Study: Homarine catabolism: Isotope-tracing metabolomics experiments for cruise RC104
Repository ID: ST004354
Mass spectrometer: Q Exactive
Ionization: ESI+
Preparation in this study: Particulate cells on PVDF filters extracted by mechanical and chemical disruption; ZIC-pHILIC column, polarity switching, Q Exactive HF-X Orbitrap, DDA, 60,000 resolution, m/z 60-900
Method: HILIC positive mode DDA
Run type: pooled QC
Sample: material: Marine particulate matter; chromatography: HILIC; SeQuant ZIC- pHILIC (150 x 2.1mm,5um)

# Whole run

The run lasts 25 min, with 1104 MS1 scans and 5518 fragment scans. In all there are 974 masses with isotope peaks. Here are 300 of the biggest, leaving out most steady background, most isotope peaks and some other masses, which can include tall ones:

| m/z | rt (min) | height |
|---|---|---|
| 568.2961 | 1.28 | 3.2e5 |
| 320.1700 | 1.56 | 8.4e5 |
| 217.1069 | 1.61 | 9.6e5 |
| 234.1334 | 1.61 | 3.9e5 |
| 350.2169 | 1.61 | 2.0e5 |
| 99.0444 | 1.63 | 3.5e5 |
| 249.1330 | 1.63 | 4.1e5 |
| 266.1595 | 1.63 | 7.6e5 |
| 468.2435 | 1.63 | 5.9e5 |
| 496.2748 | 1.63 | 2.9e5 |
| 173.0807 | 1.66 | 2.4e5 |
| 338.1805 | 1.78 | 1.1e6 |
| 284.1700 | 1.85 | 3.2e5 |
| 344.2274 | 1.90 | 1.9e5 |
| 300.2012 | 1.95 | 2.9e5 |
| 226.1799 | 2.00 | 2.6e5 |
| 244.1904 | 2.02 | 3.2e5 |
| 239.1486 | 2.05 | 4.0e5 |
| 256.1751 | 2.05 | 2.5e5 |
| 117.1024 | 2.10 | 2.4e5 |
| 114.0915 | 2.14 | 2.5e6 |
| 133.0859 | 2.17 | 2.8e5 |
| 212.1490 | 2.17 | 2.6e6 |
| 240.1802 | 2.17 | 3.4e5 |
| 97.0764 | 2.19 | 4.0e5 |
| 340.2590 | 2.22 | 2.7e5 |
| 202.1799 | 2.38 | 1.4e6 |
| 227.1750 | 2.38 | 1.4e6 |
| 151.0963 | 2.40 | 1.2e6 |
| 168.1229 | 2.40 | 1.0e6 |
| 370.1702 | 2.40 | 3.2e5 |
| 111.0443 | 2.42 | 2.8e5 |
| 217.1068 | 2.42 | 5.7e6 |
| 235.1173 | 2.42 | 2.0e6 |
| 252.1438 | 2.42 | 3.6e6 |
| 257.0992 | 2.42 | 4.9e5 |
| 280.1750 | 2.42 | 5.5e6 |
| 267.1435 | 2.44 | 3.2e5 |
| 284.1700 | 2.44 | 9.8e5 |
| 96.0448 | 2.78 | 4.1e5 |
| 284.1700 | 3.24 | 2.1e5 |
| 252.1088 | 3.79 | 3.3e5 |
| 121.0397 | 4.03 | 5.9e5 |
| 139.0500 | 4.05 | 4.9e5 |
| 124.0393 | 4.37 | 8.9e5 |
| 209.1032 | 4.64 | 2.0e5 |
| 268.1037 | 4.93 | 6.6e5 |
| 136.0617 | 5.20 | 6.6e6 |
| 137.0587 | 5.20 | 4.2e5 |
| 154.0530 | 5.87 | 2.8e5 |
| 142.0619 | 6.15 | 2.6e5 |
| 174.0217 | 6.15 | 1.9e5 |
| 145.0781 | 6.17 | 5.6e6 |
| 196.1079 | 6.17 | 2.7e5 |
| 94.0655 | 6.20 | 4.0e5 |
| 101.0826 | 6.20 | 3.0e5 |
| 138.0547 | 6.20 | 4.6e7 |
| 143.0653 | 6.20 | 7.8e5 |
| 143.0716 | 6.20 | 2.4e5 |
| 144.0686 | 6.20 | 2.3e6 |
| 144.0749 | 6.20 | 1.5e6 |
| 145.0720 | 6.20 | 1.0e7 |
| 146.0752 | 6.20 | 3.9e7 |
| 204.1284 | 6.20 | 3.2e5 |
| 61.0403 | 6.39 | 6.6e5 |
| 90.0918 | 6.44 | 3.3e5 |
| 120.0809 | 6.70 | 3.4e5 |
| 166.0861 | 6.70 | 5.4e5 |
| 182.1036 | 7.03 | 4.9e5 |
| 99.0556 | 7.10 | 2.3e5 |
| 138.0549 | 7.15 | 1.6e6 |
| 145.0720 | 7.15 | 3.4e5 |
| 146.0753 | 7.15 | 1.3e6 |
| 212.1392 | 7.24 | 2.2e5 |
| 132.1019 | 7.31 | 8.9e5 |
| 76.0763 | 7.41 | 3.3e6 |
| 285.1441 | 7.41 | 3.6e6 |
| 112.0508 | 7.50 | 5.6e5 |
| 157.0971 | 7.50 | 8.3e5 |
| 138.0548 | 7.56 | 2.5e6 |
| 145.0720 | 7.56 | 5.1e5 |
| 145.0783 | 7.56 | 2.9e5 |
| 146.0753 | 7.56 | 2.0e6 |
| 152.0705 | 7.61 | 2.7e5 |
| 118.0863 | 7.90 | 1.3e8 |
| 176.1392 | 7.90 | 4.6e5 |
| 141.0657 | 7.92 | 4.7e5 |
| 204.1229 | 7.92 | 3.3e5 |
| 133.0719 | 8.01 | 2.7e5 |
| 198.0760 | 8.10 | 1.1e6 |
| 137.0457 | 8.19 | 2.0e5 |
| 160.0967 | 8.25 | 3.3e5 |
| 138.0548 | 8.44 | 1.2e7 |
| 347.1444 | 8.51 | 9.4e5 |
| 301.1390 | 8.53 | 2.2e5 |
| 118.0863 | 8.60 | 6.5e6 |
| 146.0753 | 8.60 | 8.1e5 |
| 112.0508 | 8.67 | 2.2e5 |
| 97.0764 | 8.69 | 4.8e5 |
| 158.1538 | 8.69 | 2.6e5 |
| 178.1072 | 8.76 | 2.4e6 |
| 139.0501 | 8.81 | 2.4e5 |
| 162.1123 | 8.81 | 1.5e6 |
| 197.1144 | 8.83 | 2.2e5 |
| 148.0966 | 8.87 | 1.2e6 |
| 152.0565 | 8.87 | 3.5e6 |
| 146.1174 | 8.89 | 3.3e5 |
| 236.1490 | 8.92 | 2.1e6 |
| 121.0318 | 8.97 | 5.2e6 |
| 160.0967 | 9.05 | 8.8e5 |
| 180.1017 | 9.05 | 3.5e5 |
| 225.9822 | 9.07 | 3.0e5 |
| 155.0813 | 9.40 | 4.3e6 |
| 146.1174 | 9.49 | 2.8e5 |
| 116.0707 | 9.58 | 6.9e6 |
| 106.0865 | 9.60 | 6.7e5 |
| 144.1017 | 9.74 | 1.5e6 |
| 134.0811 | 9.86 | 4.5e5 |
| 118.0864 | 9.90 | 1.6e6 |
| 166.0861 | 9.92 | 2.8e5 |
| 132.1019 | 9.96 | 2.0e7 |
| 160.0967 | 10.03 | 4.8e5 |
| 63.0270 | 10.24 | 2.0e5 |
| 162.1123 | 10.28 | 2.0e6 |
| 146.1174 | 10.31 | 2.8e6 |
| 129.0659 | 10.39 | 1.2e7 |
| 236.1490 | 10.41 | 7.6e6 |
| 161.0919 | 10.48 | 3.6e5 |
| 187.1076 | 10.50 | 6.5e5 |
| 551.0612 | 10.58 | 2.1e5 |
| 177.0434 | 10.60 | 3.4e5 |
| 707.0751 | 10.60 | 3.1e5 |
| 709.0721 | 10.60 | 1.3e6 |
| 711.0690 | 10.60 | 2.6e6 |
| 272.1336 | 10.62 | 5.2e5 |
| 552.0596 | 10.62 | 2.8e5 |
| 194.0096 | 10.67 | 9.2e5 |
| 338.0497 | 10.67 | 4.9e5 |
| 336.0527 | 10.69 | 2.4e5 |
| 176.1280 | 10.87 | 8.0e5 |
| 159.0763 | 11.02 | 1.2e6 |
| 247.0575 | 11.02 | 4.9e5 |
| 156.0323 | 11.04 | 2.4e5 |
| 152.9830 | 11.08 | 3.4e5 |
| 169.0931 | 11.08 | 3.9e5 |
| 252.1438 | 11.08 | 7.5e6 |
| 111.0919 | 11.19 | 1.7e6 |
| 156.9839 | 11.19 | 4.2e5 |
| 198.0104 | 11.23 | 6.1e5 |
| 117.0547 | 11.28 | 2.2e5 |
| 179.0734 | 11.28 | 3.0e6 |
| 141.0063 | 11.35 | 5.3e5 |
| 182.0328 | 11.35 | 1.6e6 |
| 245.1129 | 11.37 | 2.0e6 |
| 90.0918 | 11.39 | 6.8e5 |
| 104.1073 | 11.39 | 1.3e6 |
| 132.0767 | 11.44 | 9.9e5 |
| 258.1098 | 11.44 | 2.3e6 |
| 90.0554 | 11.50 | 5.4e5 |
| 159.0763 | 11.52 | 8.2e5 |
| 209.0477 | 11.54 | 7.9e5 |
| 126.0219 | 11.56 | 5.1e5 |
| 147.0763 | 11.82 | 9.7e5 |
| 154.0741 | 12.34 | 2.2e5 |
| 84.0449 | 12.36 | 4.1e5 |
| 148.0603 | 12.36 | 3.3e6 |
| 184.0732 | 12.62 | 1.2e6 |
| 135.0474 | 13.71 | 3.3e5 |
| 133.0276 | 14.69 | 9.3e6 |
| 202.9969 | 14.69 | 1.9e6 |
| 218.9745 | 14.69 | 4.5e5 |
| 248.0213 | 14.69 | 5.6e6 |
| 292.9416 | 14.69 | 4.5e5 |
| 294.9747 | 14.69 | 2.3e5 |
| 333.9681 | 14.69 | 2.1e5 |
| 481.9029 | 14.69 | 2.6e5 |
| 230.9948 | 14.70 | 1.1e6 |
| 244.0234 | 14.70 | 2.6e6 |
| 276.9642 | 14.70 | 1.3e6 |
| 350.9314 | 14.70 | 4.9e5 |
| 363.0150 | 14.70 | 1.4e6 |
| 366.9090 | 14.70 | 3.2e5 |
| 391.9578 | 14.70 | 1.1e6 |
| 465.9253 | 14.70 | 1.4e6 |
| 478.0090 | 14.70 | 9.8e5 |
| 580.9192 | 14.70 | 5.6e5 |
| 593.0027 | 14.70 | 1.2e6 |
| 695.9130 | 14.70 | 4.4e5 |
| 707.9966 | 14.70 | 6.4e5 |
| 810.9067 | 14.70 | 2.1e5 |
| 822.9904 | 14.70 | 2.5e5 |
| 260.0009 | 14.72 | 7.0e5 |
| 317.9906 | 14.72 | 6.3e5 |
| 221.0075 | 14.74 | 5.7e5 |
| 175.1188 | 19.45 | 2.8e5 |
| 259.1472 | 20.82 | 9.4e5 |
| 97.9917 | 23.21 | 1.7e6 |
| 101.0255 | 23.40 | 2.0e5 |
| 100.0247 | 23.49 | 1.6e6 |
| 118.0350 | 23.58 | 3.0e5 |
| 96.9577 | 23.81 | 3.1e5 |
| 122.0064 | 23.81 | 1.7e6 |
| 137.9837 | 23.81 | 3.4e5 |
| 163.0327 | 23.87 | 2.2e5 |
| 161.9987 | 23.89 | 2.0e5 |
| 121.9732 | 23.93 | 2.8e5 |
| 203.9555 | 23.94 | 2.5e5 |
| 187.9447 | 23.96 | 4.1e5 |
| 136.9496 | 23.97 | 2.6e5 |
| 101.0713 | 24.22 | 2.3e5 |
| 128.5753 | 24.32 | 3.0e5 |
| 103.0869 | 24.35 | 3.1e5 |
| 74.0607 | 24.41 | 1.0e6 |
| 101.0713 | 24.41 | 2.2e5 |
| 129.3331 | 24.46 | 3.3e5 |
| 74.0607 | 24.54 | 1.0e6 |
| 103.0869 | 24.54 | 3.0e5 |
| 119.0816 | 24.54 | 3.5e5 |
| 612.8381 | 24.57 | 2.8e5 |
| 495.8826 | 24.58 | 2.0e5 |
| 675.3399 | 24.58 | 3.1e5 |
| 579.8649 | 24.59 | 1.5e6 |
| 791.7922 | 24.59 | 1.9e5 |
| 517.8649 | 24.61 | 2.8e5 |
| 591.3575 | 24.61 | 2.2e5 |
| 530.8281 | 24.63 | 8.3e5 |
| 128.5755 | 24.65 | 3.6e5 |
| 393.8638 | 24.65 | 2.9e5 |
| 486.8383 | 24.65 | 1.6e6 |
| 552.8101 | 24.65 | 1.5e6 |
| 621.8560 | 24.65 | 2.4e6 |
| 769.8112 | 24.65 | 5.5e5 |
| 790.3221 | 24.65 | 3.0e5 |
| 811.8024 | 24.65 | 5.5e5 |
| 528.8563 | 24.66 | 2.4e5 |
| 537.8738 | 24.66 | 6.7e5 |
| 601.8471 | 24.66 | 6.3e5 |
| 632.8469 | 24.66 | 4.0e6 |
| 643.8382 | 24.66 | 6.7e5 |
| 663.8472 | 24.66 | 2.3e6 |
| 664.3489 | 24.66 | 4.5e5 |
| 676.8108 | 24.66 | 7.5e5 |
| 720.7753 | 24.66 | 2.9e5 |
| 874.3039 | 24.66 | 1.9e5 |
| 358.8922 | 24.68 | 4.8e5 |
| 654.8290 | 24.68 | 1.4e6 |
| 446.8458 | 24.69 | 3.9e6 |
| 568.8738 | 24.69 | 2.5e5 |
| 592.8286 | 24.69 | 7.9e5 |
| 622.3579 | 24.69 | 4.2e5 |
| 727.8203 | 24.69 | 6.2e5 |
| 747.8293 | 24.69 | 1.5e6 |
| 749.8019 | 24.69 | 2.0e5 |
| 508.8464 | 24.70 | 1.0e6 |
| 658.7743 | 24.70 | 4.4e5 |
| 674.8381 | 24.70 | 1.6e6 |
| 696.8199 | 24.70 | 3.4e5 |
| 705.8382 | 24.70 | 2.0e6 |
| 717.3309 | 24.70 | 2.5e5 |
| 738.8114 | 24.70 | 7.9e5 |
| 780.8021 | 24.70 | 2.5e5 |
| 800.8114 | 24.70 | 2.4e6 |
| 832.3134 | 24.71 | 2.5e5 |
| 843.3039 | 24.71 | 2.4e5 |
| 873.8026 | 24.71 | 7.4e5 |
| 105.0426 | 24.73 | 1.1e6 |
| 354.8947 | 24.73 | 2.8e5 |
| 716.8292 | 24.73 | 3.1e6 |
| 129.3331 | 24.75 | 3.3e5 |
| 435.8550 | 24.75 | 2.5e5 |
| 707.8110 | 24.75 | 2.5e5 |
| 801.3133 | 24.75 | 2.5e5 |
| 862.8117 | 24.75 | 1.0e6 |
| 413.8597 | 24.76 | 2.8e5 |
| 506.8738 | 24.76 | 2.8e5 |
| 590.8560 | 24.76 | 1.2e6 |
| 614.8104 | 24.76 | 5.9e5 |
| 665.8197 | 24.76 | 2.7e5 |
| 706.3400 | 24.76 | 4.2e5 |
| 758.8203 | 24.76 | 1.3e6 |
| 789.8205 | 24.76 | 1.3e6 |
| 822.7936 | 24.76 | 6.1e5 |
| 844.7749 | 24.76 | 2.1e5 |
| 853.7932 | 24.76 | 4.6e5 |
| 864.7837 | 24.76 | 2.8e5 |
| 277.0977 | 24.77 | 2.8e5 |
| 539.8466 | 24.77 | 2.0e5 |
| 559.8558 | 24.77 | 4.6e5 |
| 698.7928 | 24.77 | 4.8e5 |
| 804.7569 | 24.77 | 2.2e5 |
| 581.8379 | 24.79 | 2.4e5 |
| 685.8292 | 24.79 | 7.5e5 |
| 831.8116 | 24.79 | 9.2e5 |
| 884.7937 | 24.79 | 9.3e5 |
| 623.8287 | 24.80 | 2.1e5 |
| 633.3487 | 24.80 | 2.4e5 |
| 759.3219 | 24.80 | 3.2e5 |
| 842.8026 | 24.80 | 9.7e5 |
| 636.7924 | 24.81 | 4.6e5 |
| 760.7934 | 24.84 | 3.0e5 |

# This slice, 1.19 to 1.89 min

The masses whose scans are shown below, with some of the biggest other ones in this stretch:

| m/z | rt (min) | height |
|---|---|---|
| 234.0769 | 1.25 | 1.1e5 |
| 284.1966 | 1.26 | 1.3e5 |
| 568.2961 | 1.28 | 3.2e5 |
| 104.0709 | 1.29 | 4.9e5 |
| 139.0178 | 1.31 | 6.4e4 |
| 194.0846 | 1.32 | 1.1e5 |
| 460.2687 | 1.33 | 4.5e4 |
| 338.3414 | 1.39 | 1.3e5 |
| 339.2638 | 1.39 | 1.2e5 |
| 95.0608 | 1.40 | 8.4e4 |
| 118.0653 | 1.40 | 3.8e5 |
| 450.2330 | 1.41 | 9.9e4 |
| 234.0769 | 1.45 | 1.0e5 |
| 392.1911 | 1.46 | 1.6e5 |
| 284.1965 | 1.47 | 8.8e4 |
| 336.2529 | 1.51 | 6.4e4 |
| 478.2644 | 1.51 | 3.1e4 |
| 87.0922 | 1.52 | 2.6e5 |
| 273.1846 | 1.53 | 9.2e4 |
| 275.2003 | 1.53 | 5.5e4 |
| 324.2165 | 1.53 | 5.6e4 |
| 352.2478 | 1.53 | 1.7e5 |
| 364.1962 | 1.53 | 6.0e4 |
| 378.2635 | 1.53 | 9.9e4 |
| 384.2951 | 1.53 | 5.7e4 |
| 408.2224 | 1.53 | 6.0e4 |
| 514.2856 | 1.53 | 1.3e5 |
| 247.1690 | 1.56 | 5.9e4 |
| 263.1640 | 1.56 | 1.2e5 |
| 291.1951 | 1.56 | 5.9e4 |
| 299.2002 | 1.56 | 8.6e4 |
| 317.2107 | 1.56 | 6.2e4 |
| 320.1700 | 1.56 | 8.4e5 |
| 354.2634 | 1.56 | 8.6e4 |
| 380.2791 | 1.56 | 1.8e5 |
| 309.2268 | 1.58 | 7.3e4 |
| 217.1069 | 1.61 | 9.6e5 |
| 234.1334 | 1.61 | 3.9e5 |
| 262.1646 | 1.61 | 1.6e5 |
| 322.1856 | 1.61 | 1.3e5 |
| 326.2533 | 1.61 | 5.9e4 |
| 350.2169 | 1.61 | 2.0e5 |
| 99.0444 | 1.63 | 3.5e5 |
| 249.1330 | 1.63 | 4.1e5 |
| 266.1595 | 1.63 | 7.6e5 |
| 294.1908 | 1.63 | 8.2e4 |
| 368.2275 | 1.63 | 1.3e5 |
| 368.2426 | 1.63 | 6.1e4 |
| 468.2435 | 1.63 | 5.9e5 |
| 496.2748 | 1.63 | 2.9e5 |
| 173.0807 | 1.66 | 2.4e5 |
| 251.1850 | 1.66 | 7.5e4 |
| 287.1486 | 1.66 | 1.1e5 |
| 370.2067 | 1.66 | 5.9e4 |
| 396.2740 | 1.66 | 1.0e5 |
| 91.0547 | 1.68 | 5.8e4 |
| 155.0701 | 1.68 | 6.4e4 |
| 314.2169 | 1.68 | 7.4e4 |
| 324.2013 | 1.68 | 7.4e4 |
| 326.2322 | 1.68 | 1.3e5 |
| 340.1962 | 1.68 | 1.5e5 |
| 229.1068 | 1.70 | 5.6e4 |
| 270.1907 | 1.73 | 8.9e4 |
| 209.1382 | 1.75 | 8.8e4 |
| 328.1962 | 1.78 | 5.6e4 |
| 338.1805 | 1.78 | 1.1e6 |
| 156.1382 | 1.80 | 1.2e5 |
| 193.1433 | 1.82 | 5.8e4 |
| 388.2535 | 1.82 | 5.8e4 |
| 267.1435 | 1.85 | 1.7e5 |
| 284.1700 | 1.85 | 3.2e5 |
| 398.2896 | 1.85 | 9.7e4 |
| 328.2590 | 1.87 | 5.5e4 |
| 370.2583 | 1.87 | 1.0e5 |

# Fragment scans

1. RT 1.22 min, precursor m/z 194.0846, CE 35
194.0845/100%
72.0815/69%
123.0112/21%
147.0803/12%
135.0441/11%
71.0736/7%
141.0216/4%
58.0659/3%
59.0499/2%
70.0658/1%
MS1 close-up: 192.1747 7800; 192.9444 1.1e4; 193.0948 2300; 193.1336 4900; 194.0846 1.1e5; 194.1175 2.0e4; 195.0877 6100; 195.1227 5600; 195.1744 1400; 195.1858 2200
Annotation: Ion formula probably C7H16NO3S+.
Annotated peaks:
  m/z 194.0845 precursor
  m/z 123.0112 C3H7O3S+ (C4H9N lost)
  m/z 72.0815 C4H10N+

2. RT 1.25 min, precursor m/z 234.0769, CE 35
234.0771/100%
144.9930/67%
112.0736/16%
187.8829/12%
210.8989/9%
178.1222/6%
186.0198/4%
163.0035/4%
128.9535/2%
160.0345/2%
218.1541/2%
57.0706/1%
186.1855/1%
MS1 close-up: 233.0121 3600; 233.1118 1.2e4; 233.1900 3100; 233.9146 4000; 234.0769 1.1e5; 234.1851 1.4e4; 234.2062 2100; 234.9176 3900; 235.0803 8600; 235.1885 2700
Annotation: [M+Na]+ of C7H17NO4S; best candidate, uncertain: C[N+](C)(CCO)CCCS(=O)(=O)[O-].
Annotated peaks:
  m/z 234.0771 precursor
  m/z 163.0035 C3H8NaO4S+ (C4H9N lost)
  m/z 144.9930 C3H6NaO3S+ (C4H11NO lost)
  m/z 112.0736 C4H11NNaO+
Structure candidates for C7H17NO4S [M+Na]+, most likely first:
  C[N+](C)(CCO)CCCS(=O)(=O)[O-] (0.54)
  something else (0.46)

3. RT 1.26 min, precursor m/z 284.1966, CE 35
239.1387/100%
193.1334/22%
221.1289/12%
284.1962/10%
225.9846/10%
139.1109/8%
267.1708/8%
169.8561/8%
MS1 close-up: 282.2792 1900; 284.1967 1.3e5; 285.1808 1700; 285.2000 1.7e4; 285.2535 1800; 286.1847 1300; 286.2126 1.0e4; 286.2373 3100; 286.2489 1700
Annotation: Ion formula probably C14H26N3O3+.
Annotated peaks:
  m/z 284.1962 precursor
  m/z 267.1708 C14H23N2O3+ (NH3 lost)
  m/z 239.1387 C12H19N2O3+ (C2H7N lost)
  m/z 221.1289 C12H17N2O2+
  m/z 193.1334 C11H17N2O+ (C3H9NO2 lost)

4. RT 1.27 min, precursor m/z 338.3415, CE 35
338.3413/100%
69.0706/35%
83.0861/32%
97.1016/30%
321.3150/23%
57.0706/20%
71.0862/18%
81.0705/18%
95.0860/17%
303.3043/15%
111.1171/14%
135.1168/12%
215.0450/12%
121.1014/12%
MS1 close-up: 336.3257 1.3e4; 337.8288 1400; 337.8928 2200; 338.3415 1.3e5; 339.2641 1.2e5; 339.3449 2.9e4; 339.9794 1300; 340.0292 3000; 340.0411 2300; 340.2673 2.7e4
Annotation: Likely formula C22H43NO ([M+H]+, ion C22H44NO+).
Annotated peaks:
  m/z 338.3413 precursor
  m/z 321.3150 C22H41O+ (NH3 lost)
  m/z 135.1168 C10H15+
  m/z 121.1014 C9H13+
  m/z 111.1171 C8H15+
  m/z 97.1016 C7H13+
  m/z 95.0860 C7H11+
  m/z 83.0861 C6H11+
  m/z 81.0705 C6H9+
  m/z 71.0862 C5H11+
  m/z 69.0706 C5H9+
  m/z 57.0706 C4H9+

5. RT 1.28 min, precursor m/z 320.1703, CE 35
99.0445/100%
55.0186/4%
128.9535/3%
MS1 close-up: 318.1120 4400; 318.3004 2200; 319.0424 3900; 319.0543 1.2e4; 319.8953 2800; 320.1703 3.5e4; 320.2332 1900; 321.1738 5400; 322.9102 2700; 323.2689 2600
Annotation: [M+NH4]+ of C14H22O7, probably Tetraethylene glycol diacrylate, C=CC(=O)OCCOCCOCCOCCOC(=O)C=C.
Annotated peaks:
  m/z 99.0445 C5H7O2+ (*CCOC(=O)C=C)
  m/z 55.0186 C3H3O+
Structure candidates for C14H22O7 [M+NH4]+, most likely first:
  Tetraethylene glycol diacrylate, C=CC(=O)OCCOCCOCCOCCOC(=O)C=C (0.74)
  something else (0.26)

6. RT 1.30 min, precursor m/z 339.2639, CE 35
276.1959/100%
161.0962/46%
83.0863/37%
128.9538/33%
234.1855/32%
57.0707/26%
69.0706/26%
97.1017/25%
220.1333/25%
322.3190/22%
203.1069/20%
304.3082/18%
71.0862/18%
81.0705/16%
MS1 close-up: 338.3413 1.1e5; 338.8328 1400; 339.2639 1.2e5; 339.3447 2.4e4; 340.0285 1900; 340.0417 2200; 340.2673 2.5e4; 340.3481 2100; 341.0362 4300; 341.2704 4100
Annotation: By mass alone: 97.1017 C7H13+, 81.0705 C6H9+.

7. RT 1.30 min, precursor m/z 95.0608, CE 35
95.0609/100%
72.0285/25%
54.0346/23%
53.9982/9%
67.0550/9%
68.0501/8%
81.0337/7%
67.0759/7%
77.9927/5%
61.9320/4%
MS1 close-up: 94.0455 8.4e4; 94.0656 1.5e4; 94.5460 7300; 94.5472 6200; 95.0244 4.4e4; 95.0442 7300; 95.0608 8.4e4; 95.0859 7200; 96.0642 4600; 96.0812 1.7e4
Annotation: Mass differences fit HCN to 68.0501. By mass alone: 68.0501 C4H6N+.

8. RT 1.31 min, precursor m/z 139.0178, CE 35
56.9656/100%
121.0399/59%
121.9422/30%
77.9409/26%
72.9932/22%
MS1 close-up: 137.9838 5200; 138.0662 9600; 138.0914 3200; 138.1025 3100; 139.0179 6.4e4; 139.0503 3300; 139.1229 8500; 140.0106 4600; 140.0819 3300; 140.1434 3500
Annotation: Likely inorganic or metal-containing ion.

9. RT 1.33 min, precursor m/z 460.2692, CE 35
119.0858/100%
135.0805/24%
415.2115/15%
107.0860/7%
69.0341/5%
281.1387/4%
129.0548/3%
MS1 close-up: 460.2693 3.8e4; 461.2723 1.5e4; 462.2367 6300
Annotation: Ion formula probably C26H38NO6+. This scan alone may not settle the call.
Annotated peaks:
  m/z 415.2115 C24H31O6+ (C2H7N lost)
  m/z 135.0805 C9H11O+
  m/z 119.0858 C9H11+
  m/z 107.0860 C8H11+
  m/z 69.0341 C4H5O+

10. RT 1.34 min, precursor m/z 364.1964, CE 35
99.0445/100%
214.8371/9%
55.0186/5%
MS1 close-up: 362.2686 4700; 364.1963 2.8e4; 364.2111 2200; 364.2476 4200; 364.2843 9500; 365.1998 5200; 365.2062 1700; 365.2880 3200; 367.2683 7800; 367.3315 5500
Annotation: [M+NH4]+ of C16H26O8, probably C=CC(=O)OCCOCCOCCOCCOCCOC(=O)C=C. Class: Carboxylic acids and derivatives.
Annotated peaks:
  m/z 99.0445 C5H7O2+ (*CCOC(=O)C=C)
  m/z 55.0186 C3H3O+
Structure candidates for C16H26O8 [M+NH4]+, most likely first:
  C=CC(=O)OCCOCCOCCOCCOCCOC(=O)C=C (0.70)
  something else (0.30)

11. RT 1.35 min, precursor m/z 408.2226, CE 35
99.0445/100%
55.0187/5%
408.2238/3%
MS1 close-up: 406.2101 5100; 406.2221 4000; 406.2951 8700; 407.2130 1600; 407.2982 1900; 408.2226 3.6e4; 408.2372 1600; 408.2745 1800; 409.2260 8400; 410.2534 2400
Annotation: [M+NH4]+ of C18H30O9; best candidate, uncertain: C=CC(=O)OCCOCCOCCOCCOCCOCCOC(=O)C=C.
Annotated peaks:
  m/z 408.2238 precursor
  m/z 99.0445 C5H7O2+
  m/z 55.0187 C3H3O+
Structure candidates for C18H30O9 [M+NH4]+, most likely first:
  C=CC(=O)OCCOCCOCCOCCOCCOCCOC(=O)C=C (0.64)
  2-[2,3-bis(butoxycarbonyloxy)propoxy]ethyl prop-2-enoate, C=CC(=O)OCCOCC(COC(=O)OCCCC)OC(=O)OCCCC (0.04)
  C=CC(=O)OCCOCC(COC(=O)OC(C)CC)OC(=O)OC(C)CC (0.03)
  something else (0.29)

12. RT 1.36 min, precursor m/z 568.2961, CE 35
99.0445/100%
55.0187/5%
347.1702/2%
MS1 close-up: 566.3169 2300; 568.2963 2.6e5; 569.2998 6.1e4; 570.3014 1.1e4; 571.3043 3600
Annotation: Likely formula C25H42O13 ([M+NH4]+, ion C25H46NO13+).
Annotated peaks:
  m/z 99.0445 C5H7O2+
  m/z 55.0187 C3H3O+

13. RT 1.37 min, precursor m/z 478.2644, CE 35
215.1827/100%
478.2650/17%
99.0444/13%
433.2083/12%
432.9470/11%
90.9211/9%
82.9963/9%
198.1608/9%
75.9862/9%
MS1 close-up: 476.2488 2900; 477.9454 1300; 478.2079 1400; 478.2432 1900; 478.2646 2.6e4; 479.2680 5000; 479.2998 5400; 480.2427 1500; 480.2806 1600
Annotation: Mass differences fit C2H7N to 433.2083. By mass alone: 99.0444 C5H7O2+.

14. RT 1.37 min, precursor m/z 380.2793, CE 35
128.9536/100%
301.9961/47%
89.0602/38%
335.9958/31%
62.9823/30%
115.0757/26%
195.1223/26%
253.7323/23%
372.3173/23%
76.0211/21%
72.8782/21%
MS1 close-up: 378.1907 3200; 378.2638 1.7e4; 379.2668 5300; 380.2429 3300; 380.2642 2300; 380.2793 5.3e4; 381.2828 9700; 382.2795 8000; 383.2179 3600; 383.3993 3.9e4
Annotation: Ion formula probably C22H38NO4+. Much of the strong signal is not assigned to this ion.

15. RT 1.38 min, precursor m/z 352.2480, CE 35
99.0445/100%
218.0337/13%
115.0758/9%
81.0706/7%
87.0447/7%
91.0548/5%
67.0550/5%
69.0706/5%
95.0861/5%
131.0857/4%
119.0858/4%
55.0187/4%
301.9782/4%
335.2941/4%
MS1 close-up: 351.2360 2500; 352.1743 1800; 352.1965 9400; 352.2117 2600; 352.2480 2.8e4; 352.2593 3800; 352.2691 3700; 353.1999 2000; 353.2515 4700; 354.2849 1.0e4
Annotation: Likely formula C20H30O4 ([M+NH4]+, ion C20H34NO4+).
Annotated peaks:
  m/z 131.0857 C10H11+
  m/z 119.0858 C9H11+
  m/z 115.0758 C6H11O2+
  m/z 99.0445 C5H7O2+
  m/z 95.0861 C7H11+
  m/z 91.0548 C7H7+
  m/z 87.0447 C4H7O2+
  m/z 81.0706 C6H9+
  m/z 69.0706 C5H9+
  m/z 67.0550 C5H7+
  m/z 55.0187 C3H3O+

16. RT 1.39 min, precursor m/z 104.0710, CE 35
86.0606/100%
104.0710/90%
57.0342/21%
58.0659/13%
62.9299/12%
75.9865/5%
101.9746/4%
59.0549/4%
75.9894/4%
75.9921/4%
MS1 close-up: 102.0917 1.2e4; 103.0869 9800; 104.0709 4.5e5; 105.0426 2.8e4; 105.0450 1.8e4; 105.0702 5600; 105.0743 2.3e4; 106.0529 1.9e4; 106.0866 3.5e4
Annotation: [M+H]+ of C4H9NO2, probably 3-aminoisobutanoic acid, CC(CN)C(=O)O.
Annotated peaks:
  m/z 104.0710 precursor
  m/z 86.0606 C4H8NO+ (H2O lost)
  m/z 58.0659 C3H8N+ (CH2O2 lost)
  m/z 57.0342 C3H5O+ (CH5NO lost)
Structure candidates for C4H9NO2 [M+H]+, most likely first:
  3-aminoisobutanoic acid, CC(CN)C(=O)O (0.79)
  something else (0.21)

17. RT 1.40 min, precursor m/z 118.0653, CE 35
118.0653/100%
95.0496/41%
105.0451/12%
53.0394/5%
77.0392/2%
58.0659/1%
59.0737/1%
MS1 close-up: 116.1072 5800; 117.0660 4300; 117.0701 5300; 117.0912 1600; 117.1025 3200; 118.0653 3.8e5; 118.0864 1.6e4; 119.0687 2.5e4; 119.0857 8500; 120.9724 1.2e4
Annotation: Ion formula probably C8H8N+.

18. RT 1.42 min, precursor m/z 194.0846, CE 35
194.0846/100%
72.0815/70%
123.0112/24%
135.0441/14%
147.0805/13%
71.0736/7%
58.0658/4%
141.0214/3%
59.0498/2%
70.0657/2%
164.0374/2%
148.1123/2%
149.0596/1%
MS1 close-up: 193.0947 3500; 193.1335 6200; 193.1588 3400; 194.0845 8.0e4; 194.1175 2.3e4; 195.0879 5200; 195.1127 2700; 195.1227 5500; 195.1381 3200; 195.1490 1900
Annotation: Ion formula probably C7H16NO3S+.
Annotated peaks:
  m/z 194.0846 precursor
  m/z 123.0112 C3H7O3S+ (C4H9N lost)
  m/z 72.0815 C4H10N+
  m/z 58.0658 C3H8N+

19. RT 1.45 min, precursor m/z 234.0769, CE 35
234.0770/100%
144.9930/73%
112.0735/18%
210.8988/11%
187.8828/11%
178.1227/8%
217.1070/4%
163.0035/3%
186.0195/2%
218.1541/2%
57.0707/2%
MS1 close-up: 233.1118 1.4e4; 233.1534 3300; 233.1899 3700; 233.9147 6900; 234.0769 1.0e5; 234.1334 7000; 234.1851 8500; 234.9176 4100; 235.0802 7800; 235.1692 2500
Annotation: [M+Na]+ of C7H17NO4S; best candidate, uncertain: C[N+](C)(CCO)CCCS(=O)(=O)[O-].
Annotated peaks:
  m/z 234.0770 precursor
  m/z 144.9930 C3H6NaO3S+ (C4H11NO lost)
  m/z 112.0735 C4H11NNaO+
Structure candidates for C7H17NO4S [M+Na]+, most likely first:
  C[N+](C)(CCO)CCCS(=O)(=O)[O-] (0.54)
  something else (0.46)

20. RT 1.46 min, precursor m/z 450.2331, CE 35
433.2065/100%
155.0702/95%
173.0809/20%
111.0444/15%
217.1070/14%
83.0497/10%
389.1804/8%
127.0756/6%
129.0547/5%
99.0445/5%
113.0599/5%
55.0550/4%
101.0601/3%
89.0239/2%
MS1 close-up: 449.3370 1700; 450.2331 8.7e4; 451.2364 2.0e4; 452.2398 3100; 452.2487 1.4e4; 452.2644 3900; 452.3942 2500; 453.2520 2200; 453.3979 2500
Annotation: Composition C20H36NO10+; not identified further.
Annotated peaks:
  m/z 389.1804 C18H29O9+ (C2H7NO lost)
  m/z 217.1070 C10H17O5+
  m/z 173.0809 C8H13O4+
  m/z 155.0702 C8H11O3+
  m/z 129.0547 C6H9O3+
  m/z 127.0756 C7H11O2+
  m/z 113.0599 C6H9O2+
  m/z 111.0444 C6H7O2+
  m/z 99.0445 C5H7O2+
  m/z 83.0497 C5H7O+
  m/z 55.0550 C4H7+

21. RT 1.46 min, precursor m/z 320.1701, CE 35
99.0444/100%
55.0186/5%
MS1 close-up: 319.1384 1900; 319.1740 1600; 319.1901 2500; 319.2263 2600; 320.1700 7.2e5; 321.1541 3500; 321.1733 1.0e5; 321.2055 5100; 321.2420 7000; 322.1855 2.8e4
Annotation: [M+NH4]+ of C14H22O7, probably Tetraethylene glycol diacrylate, C=CC(=O)OCCOCCOCCOCCOC(=O)C=C.
Annotated peaks:
  m/z 99.0444 C5H7O2+ (*CCOC(=O)C=C)
  m/z 55.0186 C3H3O+
Structure candidates for C14H22O7 [M+NH4]+, most likely first:
  Tetraethylene glycol diacrylate, C=CC(=O)OCCOCCOCCOCCOC(=O)C=C (0.74)
  something else (0.26)

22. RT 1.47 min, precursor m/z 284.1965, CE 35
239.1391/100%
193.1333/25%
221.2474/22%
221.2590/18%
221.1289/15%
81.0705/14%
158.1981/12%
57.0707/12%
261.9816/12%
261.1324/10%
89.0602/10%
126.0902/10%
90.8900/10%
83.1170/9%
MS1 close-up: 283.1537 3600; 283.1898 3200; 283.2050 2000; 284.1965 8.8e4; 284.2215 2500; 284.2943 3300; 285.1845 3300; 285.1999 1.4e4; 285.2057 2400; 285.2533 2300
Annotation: Ion formula probably C14H26N3O3+.
Annotated peaks:
  m/z 239.1391 C12H19N2O3+ (C2H7N lost)
  m/z 221.1289 C12H17N2O2+
  m/z 193.1333 C11H17N2O+ (C3H9NO2 lost)
  m/z 81.0705 C6H9+
  m/z 57.0707 C4H9+

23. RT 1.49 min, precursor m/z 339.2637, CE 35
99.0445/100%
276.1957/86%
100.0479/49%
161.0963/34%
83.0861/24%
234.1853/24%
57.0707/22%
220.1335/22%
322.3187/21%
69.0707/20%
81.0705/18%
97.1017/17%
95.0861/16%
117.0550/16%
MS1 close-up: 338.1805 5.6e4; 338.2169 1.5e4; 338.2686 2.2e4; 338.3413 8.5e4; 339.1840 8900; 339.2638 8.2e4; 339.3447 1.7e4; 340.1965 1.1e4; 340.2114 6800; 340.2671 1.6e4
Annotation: By mass alone: 117.0550 C5H9O3+, 99.0445 C5H7O2+, 97.1017 C7H13+, 95.0861 C7H11+, 83.0861 C6H11+, 81.0705 C6H9+.

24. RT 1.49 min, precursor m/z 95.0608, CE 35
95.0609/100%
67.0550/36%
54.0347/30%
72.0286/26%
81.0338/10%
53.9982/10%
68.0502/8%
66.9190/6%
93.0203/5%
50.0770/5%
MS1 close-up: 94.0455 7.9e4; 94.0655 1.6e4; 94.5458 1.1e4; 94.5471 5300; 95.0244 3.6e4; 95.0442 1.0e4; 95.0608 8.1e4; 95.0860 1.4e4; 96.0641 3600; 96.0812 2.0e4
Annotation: Mass differences fit HCN to 68.0502.

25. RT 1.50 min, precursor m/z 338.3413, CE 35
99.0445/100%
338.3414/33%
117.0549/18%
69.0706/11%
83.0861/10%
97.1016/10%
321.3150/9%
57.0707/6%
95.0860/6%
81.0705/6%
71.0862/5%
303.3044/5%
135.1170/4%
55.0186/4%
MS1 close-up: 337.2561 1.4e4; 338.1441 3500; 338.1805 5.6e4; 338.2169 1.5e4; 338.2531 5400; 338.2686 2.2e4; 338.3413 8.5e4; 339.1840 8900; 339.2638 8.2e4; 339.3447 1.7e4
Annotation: Composition C22H44NO+; not identified further. Much of the strong signal is not assigned to this ion. The spectrum may be mixed.

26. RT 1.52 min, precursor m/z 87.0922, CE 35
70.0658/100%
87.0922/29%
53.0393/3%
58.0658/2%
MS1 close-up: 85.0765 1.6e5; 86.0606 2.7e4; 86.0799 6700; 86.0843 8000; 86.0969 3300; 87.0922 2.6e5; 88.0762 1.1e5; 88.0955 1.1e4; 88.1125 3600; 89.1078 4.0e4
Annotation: Likely formula C4H10N2 ([M+H]+, ion C4H11N2+).
Annotated peaks:
  m/z 87.0922 precursor
  m/z 70.0658 C4H8N+ (NH3 lost)
Structure candidates for C4H10N2 [M+H]+, most likely first:
  2-methylprop-1-ene-1,1-diamine, CC(C)=C(N)N (0.11)
  1-imino-2-methylpropan-2-amine, CC(C)(N)C=N (0.04)
  but-3-ene-1,1-diamine, C=CCC(N)N (0.04)
  2-(methylideneamino)propan-2-amine, C=NC(C)(C)N (0.04)
  pyrrolidin-3-amine, NC1CCNC1 (0.03)
  something else (0.74)

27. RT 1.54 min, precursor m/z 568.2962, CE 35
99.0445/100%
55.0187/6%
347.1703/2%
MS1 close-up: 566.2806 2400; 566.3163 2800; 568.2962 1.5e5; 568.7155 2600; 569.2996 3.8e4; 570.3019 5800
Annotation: Likely formula C25H42O13 ([M+NH4]+, ion C25H46NO13+).
Annotated peaks:
  m/z 99.0445 C5H7O2+
  m/z 55.0187 C3H3O+

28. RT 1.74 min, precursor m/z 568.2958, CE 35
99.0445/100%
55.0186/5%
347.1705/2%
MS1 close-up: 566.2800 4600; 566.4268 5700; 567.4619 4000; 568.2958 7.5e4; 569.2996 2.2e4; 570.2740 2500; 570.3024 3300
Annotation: Likely formula C25H42O13 ([M+NH4]+, ion C25H46NO13+).
Annotated peaks:
  m/z 99.0445 C5H7O2+
  m/z 55.0186 C3H3O+

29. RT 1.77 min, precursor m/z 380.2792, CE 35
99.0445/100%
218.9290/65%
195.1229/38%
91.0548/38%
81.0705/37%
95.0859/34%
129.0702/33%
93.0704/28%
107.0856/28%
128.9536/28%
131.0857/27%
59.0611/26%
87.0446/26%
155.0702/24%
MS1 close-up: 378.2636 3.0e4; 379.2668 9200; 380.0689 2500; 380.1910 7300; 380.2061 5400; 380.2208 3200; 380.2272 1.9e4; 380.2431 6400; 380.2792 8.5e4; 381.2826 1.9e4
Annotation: Likely formula C22H34O4 ([M+NH4]+, ion C22H38NO4+).
Annotated peaks:
  m/z 155.0702 C8H11O3+
  m/z 131.0857 C10H11+
  m/z 129.0702 C10H9+
  m/z 107.0856 C8H11+
  m/z 99.0445 C5H7O2+
  m/z 95.0859 C7H11+
  m/z 93.0704 C7H9+
  m/z 91.0548 C7H7+
  m/z 87.0446 C4H7O2+
  m/z 81.0705 C6H9+
Structure candidates for C22H34O4 [M+NH4]+, most likely first:
  CCCCCC(C)(O)C=CC#CC=CC=CC(O)C(O)CCCC(C)=O (0.05)
  something else (0.95)

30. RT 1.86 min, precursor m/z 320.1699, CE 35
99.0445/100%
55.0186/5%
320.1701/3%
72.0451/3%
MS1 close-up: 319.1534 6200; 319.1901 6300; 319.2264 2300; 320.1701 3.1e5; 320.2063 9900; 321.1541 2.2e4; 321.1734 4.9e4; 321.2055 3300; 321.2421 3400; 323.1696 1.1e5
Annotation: [M+NH4]+ of C14H22O7, probably Tetraethylene glycol diacrylate, C=CC(=O)OCCOCCOCCOCCOC(=O)C=C.
Annotated peaks:
  m/z 320.1701 precursor
  m/z 99.0445 C5H7O2+ (*CCOC(=O)C=C)
  m/z 55.0186 C3H3O+
Structure candidates for C14H22O7 [M+NH4]+, most likely first:
  Tetraethylene glycol diacrylate, C=CC(=O)OCCOCCOCCOCCOC(=O)C=C (0.74)
  something else (0.26)

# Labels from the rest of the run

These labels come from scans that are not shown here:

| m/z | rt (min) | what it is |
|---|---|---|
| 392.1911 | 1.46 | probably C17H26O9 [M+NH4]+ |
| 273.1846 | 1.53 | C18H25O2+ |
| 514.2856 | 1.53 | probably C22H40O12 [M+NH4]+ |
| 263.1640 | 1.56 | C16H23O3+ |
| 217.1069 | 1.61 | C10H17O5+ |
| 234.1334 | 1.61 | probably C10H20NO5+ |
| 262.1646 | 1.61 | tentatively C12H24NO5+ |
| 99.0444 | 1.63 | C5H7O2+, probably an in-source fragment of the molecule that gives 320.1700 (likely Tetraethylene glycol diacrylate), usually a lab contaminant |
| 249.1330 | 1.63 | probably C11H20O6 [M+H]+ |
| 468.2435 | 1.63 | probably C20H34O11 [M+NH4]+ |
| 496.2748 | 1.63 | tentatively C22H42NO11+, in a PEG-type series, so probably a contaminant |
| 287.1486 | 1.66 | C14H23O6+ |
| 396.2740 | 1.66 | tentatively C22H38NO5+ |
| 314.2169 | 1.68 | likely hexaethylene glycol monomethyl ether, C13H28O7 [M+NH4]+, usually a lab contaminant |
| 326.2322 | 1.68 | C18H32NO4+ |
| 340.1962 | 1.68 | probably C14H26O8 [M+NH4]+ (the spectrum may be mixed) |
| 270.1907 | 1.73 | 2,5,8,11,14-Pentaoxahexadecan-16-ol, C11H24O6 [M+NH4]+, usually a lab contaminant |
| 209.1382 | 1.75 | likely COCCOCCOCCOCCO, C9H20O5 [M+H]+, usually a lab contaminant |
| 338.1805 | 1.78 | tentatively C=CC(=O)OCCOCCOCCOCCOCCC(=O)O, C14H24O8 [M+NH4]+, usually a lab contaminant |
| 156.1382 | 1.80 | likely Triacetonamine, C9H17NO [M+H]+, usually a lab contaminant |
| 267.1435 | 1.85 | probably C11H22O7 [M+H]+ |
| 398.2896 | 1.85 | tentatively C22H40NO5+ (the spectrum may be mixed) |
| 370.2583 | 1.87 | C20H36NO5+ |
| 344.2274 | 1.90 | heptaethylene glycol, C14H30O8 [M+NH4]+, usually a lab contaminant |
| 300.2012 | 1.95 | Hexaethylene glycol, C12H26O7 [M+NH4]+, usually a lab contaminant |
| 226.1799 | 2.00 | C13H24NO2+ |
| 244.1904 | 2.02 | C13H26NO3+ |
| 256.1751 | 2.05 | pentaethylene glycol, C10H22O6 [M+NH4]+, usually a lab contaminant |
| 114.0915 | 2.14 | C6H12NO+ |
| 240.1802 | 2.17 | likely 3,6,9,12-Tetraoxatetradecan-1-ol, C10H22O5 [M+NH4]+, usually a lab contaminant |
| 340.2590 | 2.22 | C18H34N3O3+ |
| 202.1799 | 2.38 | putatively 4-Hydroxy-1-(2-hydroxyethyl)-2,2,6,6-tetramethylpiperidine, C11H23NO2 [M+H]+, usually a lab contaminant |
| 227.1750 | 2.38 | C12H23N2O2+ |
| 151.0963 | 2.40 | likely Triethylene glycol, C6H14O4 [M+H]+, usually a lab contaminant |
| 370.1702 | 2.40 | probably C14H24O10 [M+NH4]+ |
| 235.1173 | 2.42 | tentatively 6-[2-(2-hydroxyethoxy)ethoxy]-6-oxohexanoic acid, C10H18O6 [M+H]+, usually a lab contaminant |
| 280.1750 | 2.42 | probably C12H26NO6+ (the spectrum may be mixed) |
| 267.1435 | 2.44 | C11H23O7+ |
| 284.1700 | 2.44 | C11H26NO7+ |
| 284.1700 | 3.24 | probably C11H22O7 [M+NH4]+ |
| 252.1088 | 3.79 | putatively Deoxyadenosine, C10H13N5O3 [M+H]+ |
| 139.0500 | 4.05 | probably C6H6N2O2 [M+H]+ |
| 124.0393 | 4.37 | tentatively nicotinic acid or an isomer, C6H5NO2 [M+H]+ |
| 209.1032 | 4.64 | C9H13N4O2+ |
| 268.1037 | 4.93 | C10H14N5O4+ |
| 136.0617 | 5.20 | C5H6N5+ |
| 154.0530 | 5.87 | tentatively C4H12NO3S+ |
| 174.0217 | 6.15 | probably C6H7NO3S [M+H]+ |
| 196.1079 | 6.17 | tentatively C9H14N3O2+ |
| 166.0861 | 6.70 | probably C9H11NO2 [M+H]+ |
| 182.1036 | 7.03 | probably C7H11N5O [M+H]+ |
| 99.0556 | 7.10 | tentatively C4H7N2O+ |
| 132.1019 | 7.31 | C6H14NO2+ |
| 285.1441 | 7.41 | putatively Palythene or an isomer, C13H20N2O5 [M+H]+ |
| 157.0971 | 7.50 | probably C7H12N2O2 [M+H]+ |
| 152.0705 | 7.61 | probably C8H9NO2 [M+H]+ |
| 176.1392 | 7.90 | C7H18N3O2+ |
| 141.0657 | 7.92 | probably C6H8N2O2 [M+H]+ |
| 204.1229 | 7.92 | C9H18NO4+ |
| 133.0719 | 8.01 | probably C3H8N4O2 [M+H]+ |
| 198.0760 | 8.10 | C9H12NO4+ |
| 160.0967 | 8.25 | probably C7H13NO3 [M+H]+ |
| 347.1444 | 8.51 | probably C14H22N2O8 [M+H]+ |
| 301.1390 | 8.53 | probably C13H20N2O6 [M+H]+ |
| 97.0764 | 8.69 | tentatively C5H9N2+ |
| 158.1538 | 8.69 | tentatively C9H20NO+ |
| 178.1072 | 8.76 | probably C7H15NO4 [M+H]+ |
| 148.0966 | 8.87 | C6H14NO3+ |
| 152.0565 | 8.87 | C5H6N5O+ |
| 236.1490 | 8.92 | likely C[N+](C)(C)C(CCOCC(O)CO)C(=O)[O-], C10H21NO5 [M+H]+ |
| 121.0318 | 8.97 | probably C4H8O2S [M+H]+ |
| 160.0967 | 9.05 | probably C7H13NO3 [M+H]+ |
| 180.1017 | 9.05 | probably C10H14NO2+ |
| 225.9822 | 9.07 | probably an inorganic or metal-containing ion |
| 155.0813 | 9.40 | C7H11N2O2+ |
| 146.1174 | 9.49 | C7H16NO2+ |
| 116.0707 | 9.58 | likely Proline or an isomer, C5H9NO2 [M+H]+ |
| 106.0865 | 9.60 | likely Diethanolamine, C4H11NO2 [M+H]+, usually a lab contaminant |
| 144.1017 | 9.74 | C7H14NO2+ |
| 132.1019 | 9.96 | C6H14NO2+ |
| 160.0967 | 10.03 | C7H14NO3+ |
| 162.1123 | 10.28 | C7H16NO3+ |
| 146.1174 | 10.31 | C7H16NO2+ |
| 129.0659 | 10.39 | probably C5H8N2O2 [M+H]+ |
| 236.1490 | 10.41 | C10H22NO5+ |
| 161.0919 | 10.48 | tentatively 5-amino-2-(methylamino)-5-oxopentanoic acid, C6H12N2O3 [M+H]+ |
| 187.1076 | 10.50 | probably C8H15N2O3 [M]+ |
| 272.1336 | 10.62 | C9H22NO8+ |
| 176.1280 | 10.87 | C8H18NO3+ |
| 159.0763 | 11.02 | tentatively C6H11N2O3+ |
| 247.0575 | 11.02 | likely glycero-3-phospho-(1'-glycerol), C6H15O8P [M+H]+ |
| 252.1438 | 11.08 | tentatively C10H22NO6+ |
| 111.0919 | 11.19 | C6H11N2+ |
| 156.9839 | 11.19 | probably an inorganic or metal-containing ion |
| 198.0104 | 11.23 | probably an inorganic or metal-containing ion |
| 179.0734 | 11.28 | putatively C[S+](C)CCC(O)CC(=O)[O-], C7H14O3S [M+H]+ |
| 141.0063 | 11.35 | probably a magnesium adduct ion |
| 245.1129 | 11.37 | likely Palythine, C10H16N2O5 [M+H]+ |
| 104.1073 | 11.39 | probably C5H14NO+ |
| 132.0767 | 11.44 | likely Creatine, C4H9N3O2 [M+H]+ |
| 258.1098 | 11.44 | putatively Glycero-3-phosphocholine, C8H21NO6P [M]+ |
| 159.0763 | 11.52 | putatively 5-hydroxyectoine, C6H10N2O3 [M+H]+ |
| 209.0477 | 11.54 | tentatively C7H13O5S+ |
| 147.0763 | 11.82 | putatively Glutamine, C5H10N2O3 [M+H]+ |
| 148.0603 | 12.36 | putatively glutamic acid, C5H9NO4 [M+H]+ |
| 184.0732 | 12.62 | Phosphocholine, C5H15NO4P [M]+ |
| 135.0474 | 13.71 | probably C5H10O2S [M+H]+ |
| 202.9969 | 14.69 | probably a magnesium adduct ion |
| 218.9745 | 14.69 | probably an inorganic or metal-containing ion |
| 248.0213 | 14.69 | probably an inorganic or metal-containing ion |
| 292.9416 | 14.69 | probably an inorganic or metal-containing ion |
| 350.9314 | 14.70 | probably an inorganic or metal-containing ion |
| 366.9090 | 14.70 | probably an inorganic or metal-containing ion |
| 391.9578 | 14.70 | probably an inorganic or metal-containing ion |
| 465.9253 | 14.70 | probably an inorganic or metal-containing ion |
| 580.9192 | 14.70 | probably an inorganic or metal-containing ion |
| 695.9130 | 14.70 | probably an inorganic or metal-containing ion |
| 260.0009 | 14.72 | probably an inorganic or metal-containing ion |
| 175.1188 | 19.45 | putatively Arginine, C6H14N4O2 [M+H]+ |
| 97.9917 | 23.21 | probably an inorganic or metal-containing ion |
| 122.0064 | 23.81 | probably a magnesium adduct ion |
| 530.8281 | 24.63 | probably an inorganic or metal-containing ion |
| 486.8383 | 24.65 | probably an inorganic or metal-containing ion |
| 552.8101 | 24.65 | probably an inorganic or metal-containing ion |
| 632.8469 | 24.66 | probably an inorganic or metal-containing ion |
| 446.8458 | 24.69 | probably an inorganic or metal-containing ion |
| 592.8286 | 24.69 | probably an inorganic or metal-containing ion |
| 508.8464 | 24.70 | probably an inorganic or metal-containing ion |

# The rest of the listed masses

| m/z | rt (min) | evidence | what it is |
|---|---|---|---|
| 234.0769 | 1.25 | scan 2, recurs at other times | tentatively C[N+](C)(CCO)CCCS(=O)(=O)[O-], C7H17NO4S [M+Na]+, usually a lab contaminant (perhaps background, or a peak's tail) |
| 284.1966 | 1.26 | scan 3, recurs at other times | tentatively C14H26N3O3+ (perhaps background, or a peak's tail) |
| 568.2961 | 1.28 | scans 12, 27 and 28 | probably C25H42O13 [M+NH4]+ |
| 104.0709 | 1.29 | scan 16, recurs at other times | likely 3-aminoisobutanoic acid, C4H9NO2 [M+H]+ (perhaps background, or a peak's tail) |
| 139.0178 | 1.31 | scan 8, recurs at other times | probably an inorganic or metal-containing ion (perhaps background, or a peak's tail) |
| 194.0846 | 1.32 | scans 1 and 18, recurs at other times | tentatively C7H16NO3S+ (perhaps background, or a peak's tail) |
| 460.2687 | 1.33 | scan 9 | tentatively C26H38NO6+ |
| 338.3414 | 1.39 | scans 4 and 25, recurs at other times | probably C22H43NO [M+H]+ (perhaps background, or a peak's tail) |
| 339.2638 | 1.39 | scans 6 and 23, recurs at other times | unknown (perhaps background, or a peak's tail) |
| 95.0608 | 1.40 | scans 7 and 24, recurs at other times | unknown (perhaps background, or a peak's tail) |
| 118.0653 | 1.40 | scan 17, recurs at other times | tentatively C8H8N+ (perhaps background, or a peak's tail) |
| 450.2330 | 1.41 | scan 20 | C20H36NO10+ |
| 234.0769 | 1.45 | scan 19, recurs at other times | tentatively C[N+](C)(CCO)CCCS(=O)(=O)[O-], C7H17NO4S [M+Na]+, usually a lab contaminant (perhaps background, or a peak's tail) |
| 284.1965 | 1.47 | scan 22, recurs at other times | tentatively C14H26N3O3+ (perhaps background, or a peak's tail) |
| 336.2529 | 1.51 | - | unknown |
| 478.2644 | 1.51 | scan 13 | unknown |
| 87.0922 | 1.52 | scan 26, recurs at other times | probably C4H10N2 [M+H]+ (perhaps background, or a peak's tail) |
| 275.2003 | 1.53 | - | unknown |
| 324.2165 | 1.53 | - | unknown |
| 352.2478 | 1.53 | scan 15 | probably C20H30O4 [M+NH4]+ |
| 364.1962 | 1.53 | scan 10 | likely C=CC(=O)OCCOCCOCCOCCOCCOC(=O)C=C, C16H26O8 [M+NH4]+, usually a lab contaminant |
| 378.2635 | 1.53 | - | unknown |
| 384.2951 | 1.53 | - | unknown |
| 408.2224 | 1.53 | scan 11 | tentatively C=CC(=O)OCCOCCOCCOCCOCCOCCOC(=O)C=C, C18H30O9 [M+NH4]+, usually a lab contaminant |
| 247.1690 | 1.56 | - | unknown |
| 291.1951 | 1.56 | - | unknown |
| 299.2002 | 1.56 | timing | probably [M+H-2H2O]+ of the molecule that gives 352.2478 (C20H30O4) |
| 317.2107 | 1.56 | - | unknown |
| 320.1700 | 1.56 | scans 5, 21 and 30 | likely Tetraethylene glycol diacrylate, C14H22O7 [M+NH4]+, usually a lab contaminant |
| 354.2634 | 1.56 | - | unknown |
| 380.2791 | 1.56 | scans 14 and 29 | probably C22H34O4 [M+NH4]+ |
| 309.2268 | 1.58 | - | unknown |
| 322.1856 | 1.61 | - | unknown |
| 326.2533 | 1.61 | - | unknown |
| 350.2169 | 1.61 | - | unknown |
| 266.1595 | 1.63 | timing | probably [M+NH4]+ of the molecule that gives 249.1330 (C11H20O6) |
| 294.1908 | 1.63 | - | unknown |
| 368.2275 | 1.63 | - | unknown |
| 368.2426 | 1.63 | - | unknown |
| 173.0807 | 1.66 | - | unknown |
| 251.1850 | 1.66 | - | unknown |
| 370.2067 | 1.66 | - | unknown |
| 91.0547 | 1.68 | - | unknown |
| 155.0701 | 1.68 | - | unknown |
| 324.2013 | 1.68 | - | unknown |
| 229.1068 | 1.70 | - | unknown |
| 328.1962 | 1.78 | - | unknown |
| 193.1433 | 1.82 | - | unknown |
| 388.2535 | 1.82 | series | probably an ethoxylated polymer, one of a series with steps of C2H4O |
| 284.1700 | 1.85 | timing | probably [M+NH4]+ of the molecule that gives 267.1435 (C11H22O7) |
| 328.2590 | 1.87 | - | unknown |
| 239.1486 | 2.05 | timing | probably [M+H]+ of the molecule that gives 256.1751 (pentaethylene glycol), usually a lab contaminant |
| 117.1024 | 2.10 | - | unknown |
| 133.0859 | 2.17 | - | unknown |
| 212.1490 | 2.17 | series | probably an ethoxylated polymer, one of a series with steps of C2H4O |
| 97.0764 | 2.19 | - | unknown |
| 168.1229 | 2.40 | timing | probably [M+NH4]+ of the molecule that gives 151.0963 (likely Triethylene glycol), usually a lab contaminant |
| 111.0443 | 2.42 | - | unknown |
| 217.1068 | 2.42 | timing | probably [M+H-H2O]+ of the molecule that gives 235.1173 (C10H18O6), usually a lab contaminant |
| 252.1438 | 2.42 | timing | probably [M+NH4]+ of the molecule that gives 235.1173 (C10H18O6), usually a lab contaminant |
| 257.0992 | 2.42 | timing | probably [M+Na]+ of the molecule that gives 235.1173 (C10H18O6), usually a lab contaminant |
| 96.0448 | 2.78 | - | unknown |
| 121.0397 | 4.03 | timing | probably [M+H-H2O]+ of the molecule that gives 139.0500 (C6H6N2O2) |
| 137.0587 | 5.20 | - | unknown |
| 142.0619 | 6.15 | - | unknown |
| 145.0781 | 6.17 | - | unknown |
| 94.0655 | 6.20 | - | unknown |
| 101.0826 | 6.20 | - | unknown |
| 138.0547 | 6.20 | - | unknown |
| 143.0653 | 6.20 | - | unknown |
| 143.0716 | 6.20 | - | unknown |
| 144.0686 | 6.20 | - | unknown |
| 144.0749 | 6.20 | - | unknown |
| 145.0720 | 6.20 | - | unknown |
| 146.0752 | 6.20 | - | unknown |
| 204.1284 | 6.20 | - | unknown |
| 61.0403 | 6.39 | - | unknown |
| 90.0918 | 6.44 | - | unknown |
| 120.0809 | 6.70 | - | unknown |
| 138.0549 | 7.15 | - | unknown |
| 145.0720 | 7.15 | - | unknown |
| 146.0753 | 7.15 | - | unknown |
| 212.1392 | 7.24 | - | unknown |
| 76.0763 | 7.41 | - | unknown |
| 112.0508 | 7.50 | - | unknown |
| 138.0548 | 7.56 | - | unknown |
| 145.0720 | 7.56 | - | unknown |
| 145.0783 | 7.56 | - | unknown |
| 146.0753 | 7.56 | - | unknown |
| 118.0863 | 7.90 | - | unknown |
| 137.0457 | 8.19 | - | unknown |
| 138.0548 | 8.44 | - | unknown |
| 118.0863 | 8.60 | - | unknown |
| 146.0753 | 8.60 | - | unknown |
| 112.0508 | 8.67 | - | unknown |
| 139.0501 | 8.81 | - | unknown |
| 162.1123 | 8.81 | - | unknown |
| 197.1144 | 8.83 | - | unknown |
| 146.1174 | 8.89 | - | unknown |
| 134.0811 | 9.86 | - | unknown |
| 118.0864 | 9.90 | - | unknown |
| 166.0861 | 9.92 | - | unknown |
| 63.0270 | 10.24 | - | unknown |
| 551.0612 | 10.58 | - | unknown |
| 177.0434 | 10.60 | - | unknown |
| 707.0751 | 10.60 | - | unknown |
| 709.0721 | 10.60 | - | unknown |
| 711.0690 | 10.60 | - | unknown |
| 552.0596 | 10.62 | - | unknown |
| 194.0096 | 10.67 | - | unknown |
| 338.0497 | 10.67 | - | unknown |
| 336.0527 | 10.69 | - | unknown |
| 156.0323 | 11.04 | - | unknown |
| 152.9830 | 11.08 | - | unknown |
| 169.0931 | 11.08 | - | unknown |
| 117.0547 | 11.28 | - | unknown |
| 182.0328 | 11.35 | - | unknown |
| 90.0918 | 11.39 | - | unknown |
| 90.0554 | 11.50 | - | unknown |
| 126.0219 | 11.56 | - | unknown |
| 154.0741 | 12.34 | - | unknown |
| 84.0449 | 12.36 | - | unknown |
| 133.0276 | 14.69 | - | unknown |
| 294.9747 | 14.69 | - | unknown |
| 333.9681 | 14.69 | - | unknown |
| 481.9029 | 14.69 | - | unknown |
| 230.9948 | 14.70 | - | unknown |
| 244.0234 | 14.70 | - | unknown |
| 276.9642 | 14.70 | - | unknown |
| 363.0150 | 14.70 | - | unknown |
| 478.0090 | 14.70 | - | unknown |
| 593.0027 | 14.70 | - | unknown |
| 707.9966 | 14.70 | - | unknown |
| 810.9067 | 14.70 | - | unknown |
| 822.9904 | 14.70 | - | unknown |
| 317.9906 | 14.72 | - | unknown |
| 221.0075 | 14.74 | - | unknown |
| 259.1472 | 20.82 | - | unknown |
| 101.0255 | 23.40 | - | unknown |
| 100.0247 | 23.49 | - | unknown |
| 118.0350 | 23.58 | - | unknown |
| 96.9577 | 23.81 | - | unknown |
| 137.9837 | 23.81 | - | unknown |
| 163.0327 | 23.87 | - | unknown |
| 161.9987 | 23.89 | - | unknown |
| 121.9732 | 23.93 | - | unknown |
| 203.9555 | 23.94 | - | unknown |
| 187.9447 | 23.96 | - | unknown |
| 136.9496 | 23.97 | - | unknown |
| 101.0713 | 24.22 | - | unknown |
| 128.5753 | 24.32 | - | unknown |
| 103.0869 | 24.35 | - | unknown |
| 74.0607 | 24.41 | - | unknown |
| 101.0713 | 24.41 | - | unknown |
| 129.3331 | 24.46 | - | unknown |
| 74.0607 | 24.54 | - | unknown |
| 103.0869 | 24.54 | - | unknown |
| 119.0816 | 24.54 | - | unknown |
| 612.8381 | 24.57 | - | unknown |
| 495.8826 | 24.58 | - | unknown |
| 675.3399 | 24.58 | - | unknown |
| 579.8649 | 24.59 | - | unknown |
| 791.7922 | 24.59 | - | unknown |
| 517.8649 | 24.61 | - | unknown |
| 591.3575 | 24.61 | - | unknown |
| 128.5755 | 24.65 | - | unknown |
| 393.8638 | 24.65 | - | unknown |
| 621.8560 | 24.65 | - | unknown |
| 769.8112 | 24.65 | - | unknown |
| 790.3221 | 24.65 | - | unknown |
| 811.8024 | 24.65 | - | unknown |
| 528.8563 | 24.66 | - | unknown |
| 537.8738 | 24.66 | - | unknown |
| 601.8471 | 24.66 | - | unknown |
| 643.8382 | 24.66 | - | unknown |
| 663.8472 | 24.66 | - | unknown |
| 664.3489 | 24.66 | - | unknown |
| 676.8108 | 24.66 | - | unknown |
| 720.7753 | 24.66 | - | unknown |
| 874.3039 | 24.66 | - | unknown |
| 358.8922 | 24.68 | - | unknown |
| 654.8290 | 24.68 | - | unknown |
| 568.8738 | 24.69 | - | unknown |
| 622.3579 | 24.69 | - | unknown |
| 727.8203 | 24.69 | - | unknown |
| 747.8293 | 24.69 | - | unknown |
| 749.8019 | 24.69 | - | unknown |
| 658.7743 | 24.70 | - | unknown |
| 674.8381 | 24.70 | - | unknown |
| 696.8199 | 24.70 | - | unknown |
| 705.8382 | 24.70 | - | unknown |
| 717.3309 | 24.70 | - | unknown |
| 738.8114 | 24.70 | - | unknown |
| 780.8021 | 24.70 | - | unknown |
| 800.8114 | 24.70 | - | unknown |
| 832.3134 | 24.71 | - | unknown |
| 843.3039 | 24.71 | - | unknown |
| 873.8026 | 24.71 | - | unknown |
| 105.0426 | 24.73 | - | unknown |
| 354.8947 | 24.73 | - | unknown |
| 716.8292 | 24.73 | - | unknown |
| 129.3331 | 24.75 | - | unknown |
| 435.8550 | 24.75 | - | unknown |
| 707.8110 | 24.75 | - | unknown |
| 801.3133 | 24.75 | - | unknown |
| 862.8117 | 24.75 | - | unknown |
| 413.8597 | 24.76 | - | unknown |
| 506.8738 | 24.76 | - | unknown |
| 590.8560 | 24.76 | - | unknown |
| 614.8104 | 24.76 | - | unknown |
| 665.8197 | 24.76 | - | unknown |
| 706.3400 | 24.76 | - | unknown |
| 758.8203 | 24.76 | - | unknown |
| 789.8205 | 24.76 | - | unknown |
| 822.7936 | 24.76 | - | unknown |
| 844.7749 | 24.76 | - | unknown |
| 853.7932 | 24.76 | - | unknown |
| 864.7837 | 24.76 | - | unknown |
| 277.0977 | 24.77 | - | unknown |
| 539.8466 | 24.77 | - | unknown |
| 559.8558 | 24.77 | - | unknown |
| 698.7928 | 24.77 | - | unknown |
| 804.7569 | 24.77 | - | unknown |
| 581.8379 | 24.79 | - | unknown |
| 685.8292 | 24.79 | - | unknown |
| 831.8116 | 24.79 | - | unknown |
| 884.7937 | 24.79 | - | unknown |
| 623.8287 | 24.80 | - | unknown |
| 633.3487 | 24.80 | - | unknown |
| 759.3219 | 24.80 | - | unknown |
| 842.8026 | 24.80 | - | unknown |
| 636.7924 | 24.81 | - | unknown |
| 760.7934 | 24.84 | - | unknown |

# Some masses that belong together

- At 1.53 min, 2 masses probably come from one molecule, C20H30O4: 352.2478 [M+NH4]+ and 299.2002 [M+H-2H2O]+.
- At 1.56 min, 2 masses probably come from one molecule, likely Tetraethylene glycol diacrylate (C14H22O7), usually a lab contaminant: 320.1700 [M+NH4]+ and 99.0444 fragment.
- At 1.63 min, 2 masses probably come from one molecule, C11H20O6: 249.1330 [M+H]+ and 266.1595 [M+NH4]+.
- At 1.85 min, 2 masses probably come from one molecule, C11H22O7: 267.1435 [M+H]+ and 284.1700 [M+NH4]+.
- At 2.05 min, 2 masses probably come from one molecule, pentaethylene glycol (C10H22O6), usually a lab contaminant: 256.1751 [M+NH4]+ and 239.1486 [M+H]+.
- At 2.40 min, 2 masses probably come from one molecule, likely Triethylene glycol (C6H14O4), usually a lab contaminant: 151.0963 [M+H]+ and 168.1229 [M+NH4]+.
- At 2.42 min, 4 masses probably come from one molecule, tentatively 6-[2-(2-hydroxyethoxy)ethoxy]-6-oxohexanoic acid (C10H18O6), usually a lab contaminant: 235.1173 [M+H]+, 257.0992 [M+Na]+, 252.1438 [M+NH4]+ and 217.1068 [M+H-H2O]+.
- At 4.05 min, 2 masses probably come from one molecule, C6H6N2O2: 139.0500 [M+H]+ and 121.0397 [M+H-H2O]+.